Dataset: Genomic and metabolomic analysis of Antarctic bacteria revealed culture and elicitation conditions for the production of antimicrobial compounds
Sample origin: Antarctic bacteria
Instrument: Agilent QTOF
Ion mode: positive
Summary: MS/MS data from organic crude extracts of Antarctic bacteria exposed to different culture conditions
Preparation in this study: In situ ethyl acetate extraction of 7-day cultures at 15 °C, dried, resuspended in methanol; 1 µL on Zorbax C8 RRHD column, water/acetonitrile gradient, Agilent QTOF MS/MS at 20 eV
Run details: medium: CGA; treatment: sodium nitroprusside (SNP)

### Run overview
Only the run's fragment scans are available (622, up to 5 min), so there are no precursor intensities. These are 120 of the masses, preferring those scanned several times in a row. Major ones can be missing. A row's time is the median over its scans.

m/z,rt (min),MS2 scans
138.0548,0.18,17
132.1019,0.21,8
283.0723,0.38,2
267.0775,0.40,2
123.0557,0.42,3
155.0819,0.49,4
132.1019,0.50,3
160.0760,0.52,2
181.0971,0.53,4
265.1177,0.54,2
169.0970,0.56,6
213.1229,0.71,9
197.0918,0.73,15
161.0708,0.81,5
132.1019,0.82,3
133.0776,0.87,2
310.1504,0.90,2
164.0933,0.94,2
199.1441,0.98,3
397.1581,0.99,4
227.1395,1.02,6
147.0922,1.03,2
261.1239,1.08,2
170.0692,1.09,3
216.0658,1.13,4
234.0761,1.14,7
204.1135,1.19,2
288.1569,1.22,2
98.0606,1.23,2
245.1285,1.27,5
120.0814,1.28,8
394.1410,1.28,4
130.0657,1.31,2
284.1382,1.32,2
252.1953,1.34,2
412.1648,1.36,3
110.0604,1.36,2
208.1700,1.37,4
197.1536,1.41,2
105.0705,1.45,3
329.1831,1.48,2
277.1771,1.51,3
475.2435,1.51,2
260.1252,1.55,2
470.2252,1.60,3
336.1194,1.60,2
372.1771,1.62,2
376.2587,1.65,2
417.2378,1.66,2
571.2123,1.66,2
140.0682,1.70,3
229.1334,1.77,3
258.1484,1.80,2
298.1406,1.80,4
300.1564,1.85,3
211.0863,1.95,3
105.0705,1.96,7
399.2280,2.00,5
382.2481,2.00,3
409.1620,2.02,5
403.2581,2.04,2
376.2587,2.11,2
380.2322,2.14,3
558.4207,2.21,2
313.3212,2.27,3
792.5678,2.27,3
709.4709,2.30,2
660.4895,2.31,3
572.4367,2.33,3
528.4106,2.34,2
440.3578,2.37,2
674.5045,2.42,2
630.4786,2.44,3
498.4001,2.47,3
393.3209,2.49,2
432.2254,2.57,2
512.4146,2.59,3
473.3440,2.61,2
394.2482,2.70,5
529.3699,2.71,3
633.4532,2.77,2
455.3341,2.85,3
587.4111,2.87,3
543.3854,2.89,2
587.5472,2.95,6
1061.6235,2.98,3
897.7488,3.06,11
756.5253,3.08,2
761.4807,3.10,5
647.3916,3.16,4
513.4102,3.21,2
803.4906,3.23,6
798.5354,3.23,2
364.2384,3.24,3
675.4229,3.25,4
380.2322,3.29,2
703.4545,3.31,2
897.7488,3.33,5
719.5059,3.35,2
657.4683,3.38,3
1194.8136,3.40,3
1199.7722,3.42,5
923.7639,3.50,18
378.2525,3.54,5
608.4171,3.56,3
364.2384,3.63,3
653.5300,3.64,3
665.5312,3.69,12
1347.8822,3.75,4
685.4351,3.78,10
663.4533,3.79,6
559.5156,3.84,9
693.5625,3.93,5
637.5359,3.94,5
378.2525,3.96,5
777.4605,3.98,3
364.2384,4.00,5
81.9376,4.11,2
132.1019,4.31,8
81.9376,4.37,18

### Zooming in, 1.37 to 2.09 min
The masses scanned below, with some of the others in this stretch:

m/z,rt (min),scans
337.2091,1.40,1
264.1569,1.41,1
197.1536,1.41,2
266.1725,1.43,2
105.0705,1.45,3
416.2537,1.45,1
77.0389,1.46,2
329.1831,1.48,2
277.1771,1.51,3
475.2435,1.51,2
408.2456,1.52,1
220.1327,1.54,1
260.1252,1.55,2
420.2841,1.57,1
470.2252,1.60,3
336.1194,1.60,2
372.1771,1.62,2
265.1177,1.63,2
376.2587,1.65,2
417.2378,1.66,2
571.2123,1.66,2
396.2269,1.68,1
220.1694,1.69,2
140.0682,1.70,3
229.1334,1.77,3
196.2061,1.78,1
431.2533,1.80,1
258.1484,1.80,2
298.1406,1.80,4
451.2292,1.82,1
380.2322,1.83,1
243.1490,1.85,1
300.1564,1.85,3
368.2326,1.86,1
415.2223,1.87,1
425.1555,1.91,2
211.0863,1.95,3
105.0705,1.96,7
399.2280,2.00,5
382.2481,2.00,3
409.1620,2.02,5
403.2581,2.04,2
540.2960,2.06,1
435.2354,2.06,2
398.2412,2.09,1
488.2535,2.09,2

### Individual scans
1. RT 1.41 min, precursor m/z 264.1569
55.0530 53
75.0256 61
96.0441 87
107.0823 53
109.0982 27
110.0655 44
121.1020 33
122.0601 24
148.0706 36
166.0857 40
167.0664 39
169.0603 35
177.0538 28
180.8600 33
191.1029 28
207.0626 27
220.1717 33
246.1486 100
Low-mass fragments fit 121.1020 C9H13+, 55.0530 C4H7+. No confident formula. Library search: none.

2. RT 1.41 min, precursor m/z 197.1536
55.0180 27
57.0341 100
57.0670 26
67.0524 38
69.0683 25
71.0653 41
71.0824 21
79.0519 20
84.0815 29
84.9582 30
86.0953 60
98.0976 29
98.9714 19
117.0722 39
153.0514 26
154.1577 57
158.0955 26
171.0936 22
Low-mass fragments fit 69.0683 C5H9+, 57.0341 C3H5O+, 55.0180 C3H3O+. No confident formula. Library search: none.

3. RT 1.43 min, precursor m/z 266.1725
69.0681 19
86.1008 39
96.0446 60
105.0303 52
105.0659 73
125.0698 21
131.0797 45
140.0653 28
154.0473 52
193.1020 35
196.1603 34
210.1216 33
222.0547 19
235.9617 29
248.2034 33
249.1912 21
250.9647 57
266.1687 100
Low-mass fragments fit 69.0681 C5H9+. No confident formula. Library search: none.

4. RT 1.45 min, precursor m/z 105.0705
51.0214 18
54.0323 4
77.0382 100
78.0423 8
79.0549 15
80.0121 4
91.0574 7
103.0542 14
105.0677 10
Ion formula C8H9+; adduct and structure open.
Peaks:
- 51.0214 C4H3+ (C4H6 lost)
- 77.0382 C6H5+ (C2H4 lost)
- 79.0549 C6H7+ (C2H2 lost)

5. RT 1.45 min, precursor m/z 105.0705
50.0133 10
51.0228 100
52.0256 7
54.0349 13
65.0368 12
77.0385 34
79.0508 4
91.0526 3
Ion formula C8H9+; adduct and structure open. A better scan would help confirm this.
Peaks:
- 51.0228 C4H3+ (C4H6 lost)
- 65.0368 C5H5+ (C3H4 lost)
- 77.0385 C6H5+ (C2H4 lost)

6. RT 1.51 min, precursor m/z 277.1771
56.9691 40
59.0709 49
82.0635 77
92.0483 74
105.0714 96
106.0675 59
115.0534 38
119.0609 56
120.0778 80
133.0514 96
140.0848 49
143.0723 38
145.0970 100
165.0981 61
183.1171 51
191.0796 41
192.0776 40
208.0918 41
No confident formula. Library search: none.

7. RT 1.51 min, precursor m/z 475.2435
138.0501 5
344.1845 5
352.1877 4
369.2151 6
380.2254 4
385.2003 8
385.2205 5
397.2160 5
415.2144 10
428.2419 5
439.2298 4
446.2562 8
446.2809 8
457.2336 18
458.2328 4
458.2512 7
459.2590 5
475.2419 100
Losses from the precursor: H2O to 457.2336. No confident formula. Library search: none.

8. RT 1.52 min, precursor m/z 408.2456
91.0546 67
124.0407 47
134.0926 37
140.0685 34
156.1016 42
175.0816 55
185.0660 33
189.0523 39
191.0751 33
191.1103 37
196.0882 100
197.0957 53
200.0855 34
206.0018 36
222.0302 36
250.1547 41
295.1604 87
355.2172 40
Low-mass fragments fit 91.0546 C7H7+. No confident formula. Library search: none.

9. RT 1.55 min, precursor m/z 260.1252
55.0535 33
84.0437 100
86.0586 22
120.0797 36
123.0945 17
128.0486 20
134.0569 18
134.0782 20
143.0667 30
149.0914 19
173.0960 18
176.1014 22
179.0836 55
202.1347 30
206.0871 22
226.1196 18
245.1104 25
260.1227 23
Low-mass fragments fit 86.0586 C4H8NO+, 55.0535 C4H7+. No confident formula. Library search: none.

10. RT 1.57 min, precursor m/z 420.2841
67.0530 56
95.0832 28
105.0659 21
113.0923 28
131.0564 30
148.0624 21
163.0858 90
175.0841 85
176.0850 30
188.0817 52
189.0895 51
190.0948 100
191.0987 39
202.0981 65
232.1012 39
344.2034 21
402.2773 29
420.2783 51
Candidate ion formulas, none certain: C20H42N3O4S+ 0.11. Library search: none.

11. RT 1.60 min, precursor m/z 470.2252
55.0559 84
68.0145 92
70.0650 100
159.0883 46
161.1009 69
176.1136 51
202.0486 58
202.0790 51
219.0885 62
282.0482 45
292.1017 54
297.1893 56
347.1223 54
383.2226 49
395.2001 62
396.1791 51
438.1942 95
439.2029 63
Low-mass fragments fit 70.0650 C4H8N+, 68.0145 C3H2NO+. No confident formula. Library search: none.

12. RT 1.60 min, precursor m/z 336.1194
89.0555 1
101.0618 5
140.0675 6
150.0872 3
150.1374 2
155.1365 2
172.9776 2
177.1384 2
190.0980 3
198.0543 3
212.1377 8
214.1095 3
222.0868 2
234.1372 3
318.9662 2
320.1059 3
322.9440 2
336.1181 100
Ion formula C18H19NNaO4+; adduct and structure open. This ion alone may not settle the call.

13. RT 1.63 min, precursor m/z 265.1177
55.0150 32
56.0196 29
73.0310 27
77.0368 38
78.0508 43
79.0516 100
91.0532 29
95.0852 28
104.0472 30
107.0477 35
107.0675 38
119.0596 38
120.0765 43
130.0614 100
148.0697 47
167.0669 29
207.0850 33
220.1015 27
Ion formula probably C13H17N2O4+. A better scan would help confirm this. Some main peaks are unassigned, so the spectrum may be mixed.

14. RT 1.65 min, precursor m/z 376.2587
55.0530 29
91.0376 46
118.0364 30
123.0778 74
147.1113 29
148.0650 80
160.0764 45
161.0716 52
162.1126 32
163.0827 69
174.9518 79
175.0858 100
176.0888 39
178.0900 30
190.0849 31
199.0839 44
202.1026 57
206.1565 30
Low-mass fragments fit 147.1113 C6H15N2O2+, 91.0376 C3H7O3+, 55.0530 C4H7+. No confident formula. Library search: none.

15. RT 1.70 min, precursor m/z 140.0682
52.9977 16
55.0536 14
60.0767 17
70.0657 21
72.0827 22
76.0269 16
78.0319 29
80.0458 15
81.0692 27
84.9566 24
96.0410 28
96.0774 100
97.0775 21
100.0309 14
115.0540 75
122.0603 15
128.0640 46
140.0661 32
Ion formula probably C5H11NNaO2+. A better scan would help confirm this.

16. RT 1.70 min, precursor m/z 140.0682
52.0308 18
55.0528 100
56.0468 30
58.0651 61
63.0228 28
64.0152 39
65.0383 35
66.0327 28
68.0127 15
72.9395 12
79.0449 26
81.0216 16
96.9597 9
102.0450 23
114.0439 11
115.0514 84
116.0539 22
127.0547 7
Ion formula probably C5H11NNaO2+. This ion alone may not settle the call.
Peaks:
- 55.0528 C4H7+ (CH4NNaO2 lost)
- 58.0651 C3H8N+ (C2H3NaO2 lost)
- 63.0228 C5H3+
- 64.0152 C2H3NNa+ (C3H8O2 lost)
- 65.0383 C5H5+

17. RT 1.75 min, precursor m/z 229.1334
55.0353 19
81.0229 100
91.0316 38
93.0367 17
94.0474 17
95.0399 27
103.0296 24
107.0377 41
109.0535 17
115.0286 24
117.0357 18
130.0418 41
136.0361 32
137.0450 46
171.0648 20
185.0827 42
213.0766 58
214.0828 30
Ion formula C14H17N2O+; adduct and structure open. A better scan would help confirm this. Some main peaks are unassigned, so the spectrum may be mixed.

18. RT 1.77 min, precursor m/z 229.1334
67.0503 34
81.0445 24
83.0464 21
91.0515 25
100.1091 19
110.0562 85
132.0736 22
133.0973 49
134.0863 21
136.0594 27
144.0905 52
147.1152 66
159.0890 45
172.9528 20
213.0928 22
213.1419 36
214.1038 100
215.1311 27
No confident formula. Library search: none.

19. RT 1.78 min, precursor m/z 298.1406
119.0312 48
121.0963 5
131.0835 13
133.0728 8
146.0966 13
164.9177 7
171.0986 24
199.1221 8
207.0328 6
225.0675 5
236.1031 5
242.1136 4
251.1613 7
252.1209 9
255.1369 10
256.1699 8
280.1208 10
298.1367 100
Losses from the precursor: HNCO to 255.1369. Low-mass fragments fit 146.0966 C10H12N+. No confident formula. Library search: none.

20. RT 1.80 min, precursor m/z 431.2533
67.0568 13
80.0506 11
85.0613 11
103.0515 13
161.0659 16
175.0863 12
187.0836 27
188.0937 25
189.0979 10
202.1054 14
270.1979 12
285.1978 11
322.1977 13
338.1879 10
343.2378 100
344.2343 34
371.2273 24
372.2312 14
Losses from the precursor: C6H10O4 to 285.1978. Low-mass fragments fit 80.0506 C5H6N+. No confident formula. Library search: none.

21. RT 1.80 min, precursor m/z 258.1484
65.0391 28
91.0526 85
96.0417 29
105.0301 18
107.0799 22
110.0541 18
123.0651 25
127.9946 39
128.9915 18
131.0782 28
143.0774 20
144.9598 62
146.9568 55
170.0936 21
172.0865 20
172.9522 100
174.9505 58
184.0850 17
Low-mass fragments fit 107.0799 C3H11N2O2+, 65.0391 C5H5+. No confident formula. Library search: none.

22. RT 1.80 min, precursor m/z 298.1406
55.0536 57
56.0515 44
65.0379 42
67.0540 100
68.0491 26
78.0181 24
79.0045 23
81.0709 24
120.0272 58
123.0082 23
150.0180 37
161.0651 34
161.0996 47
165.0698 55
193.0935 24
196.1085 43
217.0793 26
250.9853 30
Low-mass fragments fit 81.0709 C6H9+, 55.0536 C4H7+. No confident formula. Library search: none.

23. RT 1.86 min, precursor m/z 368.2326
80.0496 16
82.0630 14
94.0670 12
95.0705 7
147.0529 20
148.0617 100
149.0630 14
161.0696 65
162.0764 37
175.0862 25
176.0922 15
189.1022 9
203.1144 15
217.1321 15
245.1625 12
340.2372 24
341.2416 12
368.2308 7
Losses from the precursor: CO to 340.2372. Low-mass fragments fit 80.0496 C5H6N+. No confident formula. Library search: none.

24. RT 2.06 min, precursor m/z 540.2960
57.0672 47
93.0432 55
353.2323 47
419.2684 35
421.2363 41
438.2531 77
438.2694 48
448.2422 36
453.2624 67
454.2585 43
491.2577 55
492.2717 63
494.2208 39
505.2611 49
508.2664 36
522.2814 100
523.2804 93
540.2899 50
Losses from the precursor: CH4O to 508.2664, H2O + NH3 to 505.2611. No confident formula. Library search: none.

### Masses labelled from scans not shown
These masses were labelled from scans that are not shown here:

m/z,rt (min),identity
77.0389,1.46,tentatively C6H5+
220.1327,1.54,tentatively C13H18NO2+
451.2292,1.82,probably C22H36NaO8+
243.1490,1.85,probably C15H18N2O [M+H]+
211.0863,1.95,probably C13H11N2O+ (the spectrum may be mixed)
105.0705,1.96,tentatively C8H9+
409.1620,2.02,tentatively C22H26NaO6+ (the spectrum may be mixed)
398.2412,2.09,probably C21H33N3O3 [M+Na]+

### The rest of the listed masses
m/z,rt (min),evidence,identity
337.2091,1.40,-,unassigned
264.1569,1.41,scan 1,unassigned
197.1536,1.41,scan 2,unassigned
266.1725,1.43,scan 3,unassigned
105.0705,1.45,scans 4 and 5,C8H9+
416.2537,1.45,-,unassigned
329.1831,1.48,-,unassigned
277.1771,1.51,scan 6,unassigned
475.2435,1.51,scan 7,unassigned
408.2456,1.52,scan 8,unassigned
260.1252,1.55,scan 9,unassigned
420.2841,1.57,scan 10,unassigned
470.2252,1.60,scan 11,unassigned
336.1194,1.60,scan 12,probably C18H19NNaO4+
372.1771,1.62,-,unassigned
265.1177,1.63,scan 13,tentatively C13H17N2O4+ (the spectrum may be mixed)
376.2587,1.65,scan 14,unassigned
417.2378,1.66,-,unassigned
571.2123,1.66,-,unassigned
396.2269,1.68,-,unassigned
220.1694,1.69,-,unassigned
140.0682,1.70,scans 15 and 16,tentatively C5H11NNaO2+
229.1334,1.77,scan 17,probably C14H17N2O+ (the spectrum may be mixed)
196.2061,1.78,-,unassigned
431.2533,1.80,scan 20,unassigned
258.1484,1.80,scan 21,unassigned
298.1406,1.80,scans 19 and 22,unassigned
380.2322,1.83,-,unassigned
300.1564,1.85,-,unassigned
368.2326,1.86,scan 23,unassigned
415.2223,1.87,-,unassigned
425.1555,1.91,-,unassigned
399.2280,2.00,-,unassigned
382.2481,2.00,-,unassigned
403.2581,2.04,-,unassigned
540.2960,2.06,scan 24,unassigned
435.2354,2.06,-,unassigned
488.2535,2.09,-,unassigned